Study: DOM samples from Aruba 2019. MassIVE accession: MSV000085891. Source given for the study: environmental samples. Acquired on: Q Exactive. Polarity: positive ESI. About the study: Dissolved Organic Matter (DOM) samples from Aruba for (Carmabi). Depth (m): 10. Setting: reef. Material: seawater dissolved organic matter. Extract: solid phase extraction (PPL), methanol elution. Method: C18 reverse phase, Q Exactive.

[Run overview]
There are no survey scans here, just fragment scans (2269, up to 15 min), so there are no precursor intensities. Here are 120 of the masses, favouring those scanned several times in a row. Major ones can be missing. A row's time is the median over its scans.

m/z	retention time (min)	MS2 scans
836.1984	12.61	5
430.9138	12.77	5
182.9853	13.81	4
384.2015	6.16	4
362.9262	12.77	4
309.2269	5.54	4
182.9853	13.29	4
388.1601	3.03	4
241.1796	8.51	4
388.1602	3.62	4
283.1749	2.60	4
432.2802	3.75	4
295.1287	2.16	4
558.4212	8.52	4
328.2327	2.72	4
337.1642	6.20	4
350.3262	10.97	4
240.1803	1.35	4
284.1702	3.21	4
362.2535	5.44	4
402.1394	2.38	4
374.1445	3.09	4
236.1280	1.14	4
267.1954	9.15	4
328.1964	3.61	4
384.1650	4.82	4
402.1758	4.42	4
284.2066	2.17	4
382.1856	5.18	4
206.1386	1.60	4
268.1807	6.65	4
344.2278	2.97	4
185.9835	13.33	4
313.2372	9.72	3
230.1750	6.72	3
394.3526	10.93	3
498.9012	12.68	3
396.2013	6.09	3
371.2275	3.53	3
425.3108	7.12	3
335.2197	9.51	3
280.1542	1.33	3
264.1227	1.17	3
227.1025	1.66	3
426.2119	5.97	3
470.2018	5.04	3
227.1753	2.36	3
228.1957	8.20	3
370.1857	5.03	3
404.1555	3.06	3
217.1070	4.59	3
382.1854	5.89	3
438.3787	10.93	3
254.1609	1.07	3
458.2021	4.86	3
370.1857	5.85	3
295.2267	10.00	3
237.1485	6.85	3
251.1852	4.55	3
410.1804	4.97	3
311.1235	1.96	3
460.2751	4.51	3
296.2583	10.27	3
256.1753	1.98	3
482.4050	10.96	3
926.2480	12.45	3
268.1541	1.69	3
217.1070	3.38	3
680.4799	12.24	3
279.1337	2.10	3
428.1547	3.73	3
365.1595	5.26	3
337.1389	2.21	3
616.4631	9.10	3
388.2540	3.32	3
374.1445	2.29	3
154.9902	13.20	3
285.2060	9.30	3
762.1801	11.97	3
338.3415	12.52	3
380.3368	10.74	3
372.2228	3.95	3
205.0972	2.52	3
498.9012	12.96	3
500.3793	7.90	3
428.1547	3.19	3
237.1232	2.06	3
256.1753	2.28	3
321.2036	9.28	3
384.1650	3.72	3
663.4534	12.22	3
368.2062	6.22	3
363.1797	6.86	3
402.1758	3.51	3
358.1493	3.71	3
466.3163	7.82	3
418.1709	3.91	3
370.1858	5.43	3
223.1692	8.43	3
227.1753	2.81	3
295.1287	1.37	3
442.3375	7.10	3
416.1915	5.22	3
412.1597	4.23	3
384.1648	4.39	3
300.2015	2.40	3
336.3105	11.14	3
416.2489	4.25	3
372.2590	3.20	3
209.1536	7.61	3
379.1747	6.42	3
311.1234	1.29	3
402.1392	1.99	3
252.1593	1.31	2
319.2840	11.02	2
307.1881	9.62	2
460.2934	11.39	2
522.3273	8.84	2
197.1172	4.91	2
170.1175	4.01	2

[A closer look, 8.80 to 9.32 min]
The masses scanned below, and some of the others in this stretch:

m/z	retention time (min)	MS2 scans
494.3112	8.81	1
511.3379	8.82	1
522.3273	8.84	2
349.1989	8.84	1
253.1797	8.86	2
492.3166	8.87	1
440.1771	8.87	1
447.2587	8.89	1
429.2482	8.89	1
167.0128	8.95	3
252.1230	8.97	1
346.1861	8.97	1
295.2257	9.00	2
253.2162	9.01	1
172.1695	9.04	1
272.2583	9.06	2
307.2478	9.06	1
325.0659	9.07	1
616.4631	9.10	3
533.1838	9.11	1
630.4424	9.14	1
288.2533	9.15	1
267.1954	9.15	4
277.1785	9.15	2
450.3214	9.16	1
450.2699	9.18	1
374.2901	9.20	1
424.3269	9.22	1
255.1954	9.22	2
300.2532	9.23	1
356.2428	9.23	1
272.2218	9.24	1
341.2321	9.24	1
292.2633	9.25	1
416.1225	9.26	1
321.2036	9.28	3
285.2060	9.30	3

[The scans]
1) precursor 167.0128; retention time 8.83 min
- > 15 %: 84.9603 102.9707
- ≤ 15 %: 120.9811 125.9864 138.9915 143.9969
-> Likely inorganic or metal-containing ion. (p = 0.80)

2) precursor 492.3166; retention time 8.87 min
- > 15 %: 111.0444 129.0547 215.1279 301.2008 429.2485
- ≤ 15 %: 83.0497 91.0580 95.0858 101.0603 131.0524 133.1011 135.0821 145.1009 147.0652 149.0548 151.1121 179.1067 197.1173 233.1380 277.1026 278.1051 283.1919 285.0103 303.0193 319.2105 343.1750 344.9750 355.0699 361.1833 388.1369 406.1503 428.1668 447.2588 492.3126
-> Tentative composition C24H46NO9+. (p = 0.51).
Peak assignments:
  101.0603: C5H9O2+
  111.0444: C6H7O2+
  129.0547: C6H9O3+
  147.0652: C6H11O4+
  197.1173: C11H17O3+
  215.1279: C11H19O4+
  301.2008: C16H29O5+
  429.2485: C22H37O8+
  492.3126: precursor

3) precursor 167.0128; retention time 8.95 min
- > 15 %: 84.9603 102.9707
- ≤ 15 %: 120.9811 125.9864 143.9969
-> Likely inorganic or metal-containing ion. (p = 0.80)

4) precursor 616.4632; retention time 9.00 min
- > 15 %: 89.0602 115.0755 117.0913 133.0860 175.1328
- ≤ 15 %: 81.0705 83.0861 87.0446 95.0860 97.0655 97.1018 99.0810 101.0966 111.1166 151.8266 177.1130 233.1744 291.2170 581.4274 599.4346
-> [M+NH4]+ of C30H62O11; probably PPG (10), CC(O)COC(C)COC(C)COC(C)COC(C)COC(C)COC(C)COC(C)COC(C)COC(C)CO or a near isomer. (p = 0.90). Class: Organooxygen compounds.
Possible structures for C30H62O11 [M+NH4]+ (probability):
  0.47 PPG (10), CC(O)COC(C)COC(C)COC(C)COC(C)COC(C)COC(C)COC(C)COC(C)COC(C)CO
  0.05 CC(O)COC(C)COC(C)COC(C)COC(C)COCC(C)OCC(C)OCC(C)OCC(C)OCC(C)O
  0.48 something else
Peak assignments:
  87.0446: C4H7O2+
  89.0602: C4H9O2+
  95.0860: C7H11+
  97.1018: C7H13+
  99.0810: C6H11O+
  101.0966: C6H13O+
  115.0755: C6H11O2+
  117.0913: C6H13O2+
  133.0860: C6H13O3+
  175.1328: C9H19O3+
  233.1744: C12H25O4+

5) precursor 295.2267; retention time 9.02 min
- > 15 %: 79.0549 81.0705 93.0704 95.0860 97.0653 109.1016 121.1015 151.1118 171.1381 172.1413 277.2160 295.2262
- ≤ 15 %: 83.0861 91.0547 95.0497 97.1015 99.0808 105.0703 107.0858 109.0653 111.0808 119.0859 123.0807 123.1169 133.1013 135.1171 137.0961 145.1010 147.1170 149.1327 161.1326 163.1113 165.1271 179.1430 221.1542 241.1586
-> C18H31O3+; most likely C18H30O3 as [M+H]+. No structure assigned. (p = 0.71).
Peak assignments:
  79.0549: C6H7+
  81.0705: C6H9+
  83.0861: C6H11+
  91.0547: C7H7+
  93.0704: C7H9+
  95.0497: C6H7O+
  95.0860: C7H11+
  97.0653: C6H9O+
  97.1015: C7H13+
  99.0808: C6H11O+
  105.0703: C8H9+
  107.0858: C8H11+
  109.0653: C7H9O+
  109.1016: C8H13+
  111.0808: C7H11O+
  119.0859: C9H11+
  121.1015: C9H13+
  123.0807: C8H11O+
  123.1169: C9H15+
  133.1013: C10H13+
  135.1171: C10H15+
  137.0961: C9H13O+
  145.1010: C11H13+
  147.1170: C11H15+
  149.1327: C11H17+
  151.1118: C10H15O+
  161.1326: C12H17+
  163.1113: C11H15O+
  165.1271: C11H17O+
  171.1381: C10H19O2+
  179.1430: C12H19O+
  221.1542: C14H21O2+
  277.2160: C18H29O2+
  295.2262: precursor

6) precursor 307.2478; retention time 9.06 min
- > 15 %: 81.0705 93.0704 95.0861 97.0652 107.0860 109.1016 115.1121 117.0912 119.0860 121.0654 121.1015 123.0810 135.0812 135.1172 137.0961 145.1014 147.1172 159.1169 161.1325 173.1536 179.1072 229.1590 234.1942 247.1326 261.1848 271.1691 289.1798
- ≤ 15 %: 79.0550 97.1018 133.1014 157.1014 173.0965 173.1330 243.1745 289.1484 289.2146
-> C16H35O5+; most likely C16H34O5 as [M+H]+. No structure assigned. (p = 0.95). Class: Organooxygen compounds.
Possible structures for C16H34O5 [M+H]+ (probability):
  0.09 CCCCOCC(C)OCC(C)OCC(C)OCC(C)O
  0.03 2-[2-[2-(2-butoxypropoxy)propoxy]propoxy]propan-1-ol, CCCCOC(C)COC(C)COC(C)COC(C)CO
  0.88 something else
Peak assignments:
  79.0550: C6H7+
  81.0705: C6H9+
  93.0704: C7H9+
  95.0861: C7H11+
  97.0652: C6H9O+
  97.1018: C7H13+
  107.0860: C8H11+
  109.1016: C8H13+
  115.1121: C7H15O+
  117.0912: C6H13O2+
  119.0860: C9H11+
  121.0654: C8H9O+
  121.1015: C9H13+
  123.0810: C8H11O+
  133.1014: C10H13+
  135.0812: C9H11O+
  135.1172: C10H15+
  137.0961: C9H13O+
  145.1014: C11H13+
  147.1172: C11H15+
  159.1169: C12H15+
  161.1325: C12H17+
  173.1536: C10H21O2+

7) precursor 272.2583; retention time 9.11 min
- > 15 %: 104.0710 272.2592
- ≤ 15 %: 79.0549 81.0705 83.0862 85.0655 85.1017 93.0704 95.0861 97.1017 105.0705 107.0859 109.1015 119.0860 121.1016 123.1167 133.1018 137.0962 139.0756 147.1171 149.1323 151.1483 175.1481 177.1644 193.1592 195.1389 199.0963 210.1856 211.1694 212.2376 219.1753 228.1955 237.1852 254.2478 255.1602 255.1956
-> The ion is C16H34NO2+. (p = 1.00).
Peak assignments:
  81.0705: C6H9+
  83.0862: C6H11+
  85.0655: C5H9O+
  85.1017: C6H13+
  93.0704: C7H9+
  95.0861: C7H11+
  97.1017: C7H13+
  104.0710: C4H10NO2+
  107.0859: C8H11+
  109.1015: C8H13+
  119.0860: C9H11+
  121.1016: C9H13+
  133.1018: C10H13+
  137.0962: C9H13O+
  147.1171: C11H15+
  177.1644: C13H21+
  210.1856: C13H24NO+
  212.2376: C14H30N+
  228.1955: C13H26NO2+
  254.2478: C16H32NO+
  272.2592: precursor

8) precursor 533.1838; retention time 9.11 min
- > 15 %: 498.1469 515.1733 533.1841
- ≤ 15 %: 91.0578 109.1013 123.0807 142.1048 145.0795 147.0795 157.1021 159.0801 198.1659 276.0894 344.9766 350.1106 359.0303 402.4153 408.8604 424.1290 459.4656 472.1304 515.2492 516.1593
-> C21H26FN10O4S+ fits the precursor's mass; [M+H]+ of C21H25FN10O4S. Structure not assigned.
Peak assignments:
  91.0578: C4H11S+
  145.0795: C6H13N2S+
  498.1469: C21H21FN9O3S+
  515.1733: C21H24FN10O3S+
  533.1841: precursor

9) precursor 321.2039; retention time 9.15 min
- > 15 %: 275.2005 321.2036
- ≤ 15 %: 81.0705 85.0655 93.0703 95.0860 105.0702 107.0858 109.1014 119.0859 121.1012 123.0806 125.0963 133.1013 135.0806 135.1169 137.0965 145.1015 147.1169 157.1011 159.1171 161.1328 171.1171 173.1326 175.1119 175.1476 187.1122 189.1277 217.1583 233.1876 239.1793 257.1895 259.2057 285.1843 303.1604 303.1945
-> Tentative composition C17H30NaO4+. Another ion of the same compound would help confirm this. (p = 0.87).
Peak assignments:
  81.0705: C6H9+
  85.0655: C5H9O+
  93.0703: C7H9+
  95.0860: C7H11+
  105.0702: C8H9+
  107.0858: C8H11+
  109.1014: C8H13+
  119.0859: C9H11+
  121.1012: C9H13+
  123.0806: C8H11O+
  125.0963: C8H13O+
  133.1013: C10H13+
  135.0806: C9H11O+
  135.1169: C10H15+
  137.0965: C9H13O+
  145.1015: C11H13+
  147.1169: C11H15+
  157.1011: C12H13+
  159.1171: C12H15+
  161.1328: C12H17+
  171.1171: C13H15+
  173.1326: C13H17+
  175.1119: C12H15O+
  175.1476: C13H19+
  217.1583: C15H21O+
  233.1876: C14H26NaO+
  303.1945: C17H28NaO3+
  321.2036: precursor

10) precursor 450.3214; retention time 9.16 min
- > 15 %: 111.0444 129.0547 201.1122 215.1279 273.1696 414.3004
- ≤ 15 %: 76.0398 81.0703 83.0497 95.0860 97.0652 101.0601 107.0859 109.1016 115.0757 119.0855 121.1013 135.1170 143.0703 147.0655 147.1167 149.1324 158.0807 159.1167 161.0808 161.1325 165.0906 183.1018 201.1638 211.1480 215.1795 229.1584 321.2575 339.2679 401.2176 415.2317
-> The ion is C26H44NO5+. (p = 0.98). Class: Steroids and steroid derivatives.
Peak assignments:
  83.0497: C5H7O+
  101.0601: C5H9O2+
  111.0444: C6H7O2+
  115.0757: C6H11O2+
  129.0547: C6H9O3+
  143.0703: C7H11O3+
  147.0655: C6H11O4+
  161.0808: C7H13O4+
  183.1018: C10H15O3+
  201.1122: C10H17O4+
  215.1279: C11H19O4+
  273.1696: C14H25O5+
  321.2575: C24H33+
  339.2679: C24H35O+
  414.3004: C26H40NO3+

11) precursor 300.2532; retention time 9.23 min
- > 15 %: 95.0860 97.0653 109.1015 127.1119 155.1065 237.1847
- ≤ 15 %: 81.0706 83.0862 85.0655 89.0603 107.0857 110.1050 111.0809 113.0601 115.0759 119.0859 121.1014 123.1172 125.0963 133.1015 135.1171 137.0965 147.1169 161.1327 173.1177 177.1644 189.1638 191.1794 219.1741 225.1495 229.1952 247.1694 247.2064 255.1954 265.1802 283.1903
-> C17H34NO3+; most likely C17H30O3 as [M+NH4]+. No structure assigned. (p = 0.82).
Peak assignments:
  81.0706: C6H9+
  83.0862: C6H11+
  85.0655: C5H9O+
  95.0860: C7H11+
  97.0653: C6H9O+
  107.0857: C8H11+
  109.1015: C8H13+
  111.0809: C7H11O+
  113.0601: C6H9O2+
  115.0759: C6H11O2+
  121.1014: C9H13+
  123.1172: C9H15+
  125.0963: C8H13O+
  127.1119: C8H15O+
  135.1171: C10H15+
  137.0965: C9H13O+
  147.1169: C11H15+
  155.1065: C9H15O2+
  161.1327: C12H17+
  173.1177: C9H17O3+
  189.1638: C14H21+
  191.1794: C14H23+
  219.1741: C15H23O+
  229.1952: C17H25+
  237.1847: C15H25O2+
  247.2064: C17H27O+
  255.1954: C15H27O3+

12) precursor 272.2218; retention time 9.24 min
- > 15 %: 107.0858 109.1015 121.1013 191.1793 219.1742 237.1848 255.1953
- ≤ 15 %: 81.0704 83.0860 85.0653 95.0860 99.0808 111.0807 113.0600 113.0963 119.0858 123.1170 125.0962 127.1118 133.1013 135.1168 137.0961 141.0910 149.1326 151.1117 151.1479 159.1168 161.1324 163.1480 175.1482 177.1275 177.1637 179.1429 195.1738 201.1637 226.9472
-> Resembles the [M+NH4]+ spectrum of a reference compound (C=CC(C)(O)CCC=C(C)C1CC=C(C)C(=O)O1, m/z 268.1907); the precursor differs by +H4. Ion C15H30NO3+, neutral C15H26O3. The link is tentative.
Peak assignments:
  81.0704: C6H9+
  95.0860: C7H11+
  99.0808: C6H11O+
  107.0858: C8H11+
  109.1015: C8H13+
  111.0807: C7H11O+
  113.0600: C6H9O2+
  113.0963: C7H13O+
  119.0858: C9H11+
  121.1013: C9H13+
  123.1170: C9H15+
  125.0962: C8H13O+
  127.1118: C8H15O+
  133.1013: C10H13+
  135.1168: C10H15+
  137.0961: C9H13O+
  141.0910: C8H13O2+
  149.1326: C11H17+
  151.1479: C11H19+
  159.1168: C12H15+
  161.1324: C12H17+
  163.1480: C12H19+
  175.1482: C13H19+
  177.1275: C12H17O+
  177.1637: C13H21+
  191.1793: C14H23+
  201.1637: C15H21+
  219.1742: C15H23O+
  237.1848: C15H25O2+

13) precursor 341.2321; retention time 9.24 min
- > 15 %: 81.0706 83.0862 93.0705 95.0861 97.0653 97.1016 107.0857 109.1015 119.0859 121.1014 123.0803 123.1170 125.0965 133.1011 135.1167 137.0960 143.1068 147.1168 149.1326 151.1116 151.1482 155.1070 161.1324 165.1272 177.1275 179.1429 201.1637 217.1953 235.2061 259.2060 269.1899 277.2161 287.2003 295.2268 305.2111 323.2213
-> C19H33O5+; most likely C19H32O5 as [M+H]+. No structure assigned. (p = 0.80).
Peak assignments:
  81.0706: C6H9+
  83.0862: C6H11+
  93.0705: C7H9+
  95.0861: C7H11+
  97.0653: C6H9O+
  97.1016: C7H13+
  107.0857: C8H11+
  109.1015: C8H13+
  119.0859: C9H11+
  121.1014: C9H13+
  123.0803: C8H11O+
  123.1170: C9H15+
  125.0965: C8H13O+
  133.1011: C10H13+
  135.1167: C10H15+
  137.0960: C9H13O+
  143.1068: C8H15O2+
  147.1168: C11H15+
  149.1326: C11H17+
  151.1116: C10H15O+
  151.1482: C11H19+
  155.1070: C9H15O2+
  161.1324: C12H17+
  165.1272: C11H17O+
  177.1275: C12H17O+
  179.1429: C12H19O+
  217.1953: C16H25+
  235.2061: C16H27O+
  259.2060: C18H27O+
  269.1899: C19H25O+
  277.2161: C18H29O2+
  287.2003: C19H27O2+
  295.2268: C18H31O3+
  305.2111: C19H29O3+

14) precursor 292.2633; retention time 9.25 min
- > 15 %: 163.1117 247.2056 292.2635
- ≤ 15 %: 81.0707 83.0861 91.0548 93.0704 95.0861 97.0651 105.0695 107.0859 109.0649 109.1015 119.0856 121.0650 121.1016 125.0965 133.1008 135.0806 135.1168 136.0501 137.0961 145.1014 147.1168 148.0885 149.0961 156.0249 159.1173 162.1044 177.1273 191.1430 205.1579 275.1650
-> The ion is C19H34NO+. (p = 1.00). Class: Benzene and substituted derivatives.
Peak assignments:
  135.0806: C9H11O+
  149.0961: C10H13O+
  163.1117: C11H15O+
  177.1273: C12H17O+
  191.1430: C13H19O+
  247.2056: C17H27O+
  292.2635: precursor

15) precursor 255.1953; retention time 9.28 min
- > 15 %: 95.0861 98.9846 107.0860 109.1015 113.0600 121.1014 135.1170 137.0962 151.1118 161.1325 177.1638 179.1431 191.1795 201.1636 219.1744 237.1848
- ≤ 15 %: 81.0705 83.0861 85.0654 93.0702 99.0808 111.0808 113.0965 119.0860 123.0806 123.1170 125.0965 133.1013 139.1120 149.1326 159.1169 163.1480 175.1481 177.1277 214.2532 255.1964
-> Elutes with scan 12, and together they fit one molecule, C15H26O3, as [M+NH4]+ there and [M+H]+ here. That would make the ion C15H27O3+.
Peak assignments:
  81.0705: C6H9+
  83.0861: C6H11+
  85.0654: C5H9O+
  93.0702: C7H9+
  95.0861: C7H11+
  99.0808: C6H11O+
  107.0860: C8H11+
  109.1015: C8H13+
  111.0808: C7H11O+
  113.0600: C6H9O2+
  113.0965: C7H13O+
  119.0860: C9H11+
  121.1014: C9H13+
  123.0806: C8H11O+
  123.1170: C9H15+
  125.0965: C8H13O+
  133.1013: C10H13+
  135.1170: C10H15+
  137.0962: C9H13O+
  139.1120: C9H15O+
  149.1326: C11H17+
  151.1118: C10H15O+
  159.1169: C12H15+
  161.1325: C12H17+
  163.1480: C12H19+
  175.1481: C13H19+
  177.1277: C12H17O+
  177.1638: C13H21+
  179.1431: C12H19O+
  191.1795: C14H23+
  201.1636: C15H21+
  219.1744: C15H23O+
  237.1848: C15H25O2+
  255.1964: precursor

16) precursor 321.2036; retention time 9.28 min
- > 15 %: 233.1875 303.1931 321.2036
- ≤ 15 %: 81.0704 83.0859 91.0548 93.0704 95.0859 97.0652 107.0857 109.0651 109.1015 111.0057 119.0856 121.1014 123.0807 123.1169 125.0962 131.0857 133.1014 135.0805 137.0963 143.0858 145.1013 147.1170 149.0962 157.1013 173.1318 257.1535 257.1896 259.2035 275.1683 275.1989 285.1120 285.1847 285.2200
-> Tentative composition C17H30NaO4+. (p = 0.57).
Peak assignments:
  95.0859: C7H11+
  107.0857: C8H11+
  109.0651: C7H9O+
  109.1015: C8H13+
  111.0057: C3H4NaO3+
  119.0856: C9H11+
  121.1014: C9H13+
  133.1014: C10H13+
  147.1170: C11H15+
  233.1875: C14H26NaO+
  259.2035: C16H28NaO+
  275.1989: C16H28NaO2+
  303.1931: C17H28NaO3+
  321.2036: precursor

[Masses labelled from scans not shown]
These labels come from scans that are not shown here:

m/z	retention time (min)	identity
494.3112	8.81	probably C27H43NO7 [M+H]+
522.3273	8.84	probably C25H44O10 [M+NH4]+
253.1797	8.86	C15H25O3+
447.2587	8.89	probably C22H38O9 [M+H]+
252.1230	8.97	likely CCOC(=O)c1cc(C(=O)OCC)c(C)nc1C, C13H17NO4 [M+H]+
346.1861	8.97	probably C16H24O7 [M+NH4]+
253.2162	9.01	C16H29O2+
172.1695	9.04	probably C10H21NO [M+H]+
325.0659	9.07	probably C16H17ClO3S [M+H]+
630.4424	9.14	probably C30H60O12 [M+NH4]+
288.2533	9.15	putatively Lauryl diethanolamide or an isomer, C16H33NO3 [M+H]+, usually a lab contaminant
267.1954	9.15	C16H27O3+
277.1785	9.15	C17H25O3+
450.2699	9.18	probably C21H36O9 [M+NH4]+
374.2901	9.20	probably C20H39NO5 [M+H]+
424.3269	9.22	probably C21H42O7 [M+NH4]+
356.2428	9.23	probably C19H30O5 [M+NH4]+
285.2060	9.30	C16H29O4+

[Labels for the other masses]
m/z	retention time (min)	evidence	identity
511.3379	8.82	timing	probably [M+NH4]+ of the molecule that gives 494.3112 (C27H43NO7)
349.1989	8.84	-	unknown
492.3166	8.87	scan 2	tentatively C24H46NO9+
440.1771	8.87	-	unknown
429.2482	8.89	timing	probably [M+H-H2O]+ of the molecule that gives 447.2587 (C22H38O9)
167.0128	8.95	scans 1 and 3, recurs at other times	probably an inorganic or metal-containing ion (perhaps background, or a peak's tail)
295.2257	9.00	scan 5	probably C18H30O3 [M+H]+
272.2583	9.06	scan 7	C16H34NO2+
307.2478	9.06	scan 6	probably C16H34O5 [M+H]+
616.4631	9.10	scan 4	likely PPG (10) or an isomer, C30H62O11 [M+NH4]+, usually a lab contaminant
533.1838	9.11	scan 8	probably C21H25FN10O4S [M+H]+
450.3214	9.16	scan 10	C26H44NO5+
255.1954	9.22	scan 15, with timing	probably [M+H]+ of the molecule that gives 272.2218 (C15H26O3)
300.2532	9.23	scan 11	probably C17H30O3 [M+NH4]+
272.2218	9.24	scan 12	probably C15H26O3 [M+NH4]+
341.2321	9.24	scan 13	probably C19H32O5 [M+H]+
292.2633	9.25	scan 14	C19H34NO+
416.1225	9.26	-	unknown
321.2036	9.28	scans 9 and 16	tentatively C17H30NaO4+

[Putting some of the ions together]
- At 8.81 min, 2 masses probably come from one molecule, C27H43NO7: 494.3112 [M+H]+ and 511.3379 [M+NH4]+.
- At 8.89 min, 2 masses probably come from one molecule, C22H38O9: 447.2587 [M+H]+ and 429.2482 [M+H-H2O]+.
- At 9.24 min, 2 masses probably come from one molecule, C15H26O3: 272.2218 [M+NH4]+ and 255.1954 [M+H]+.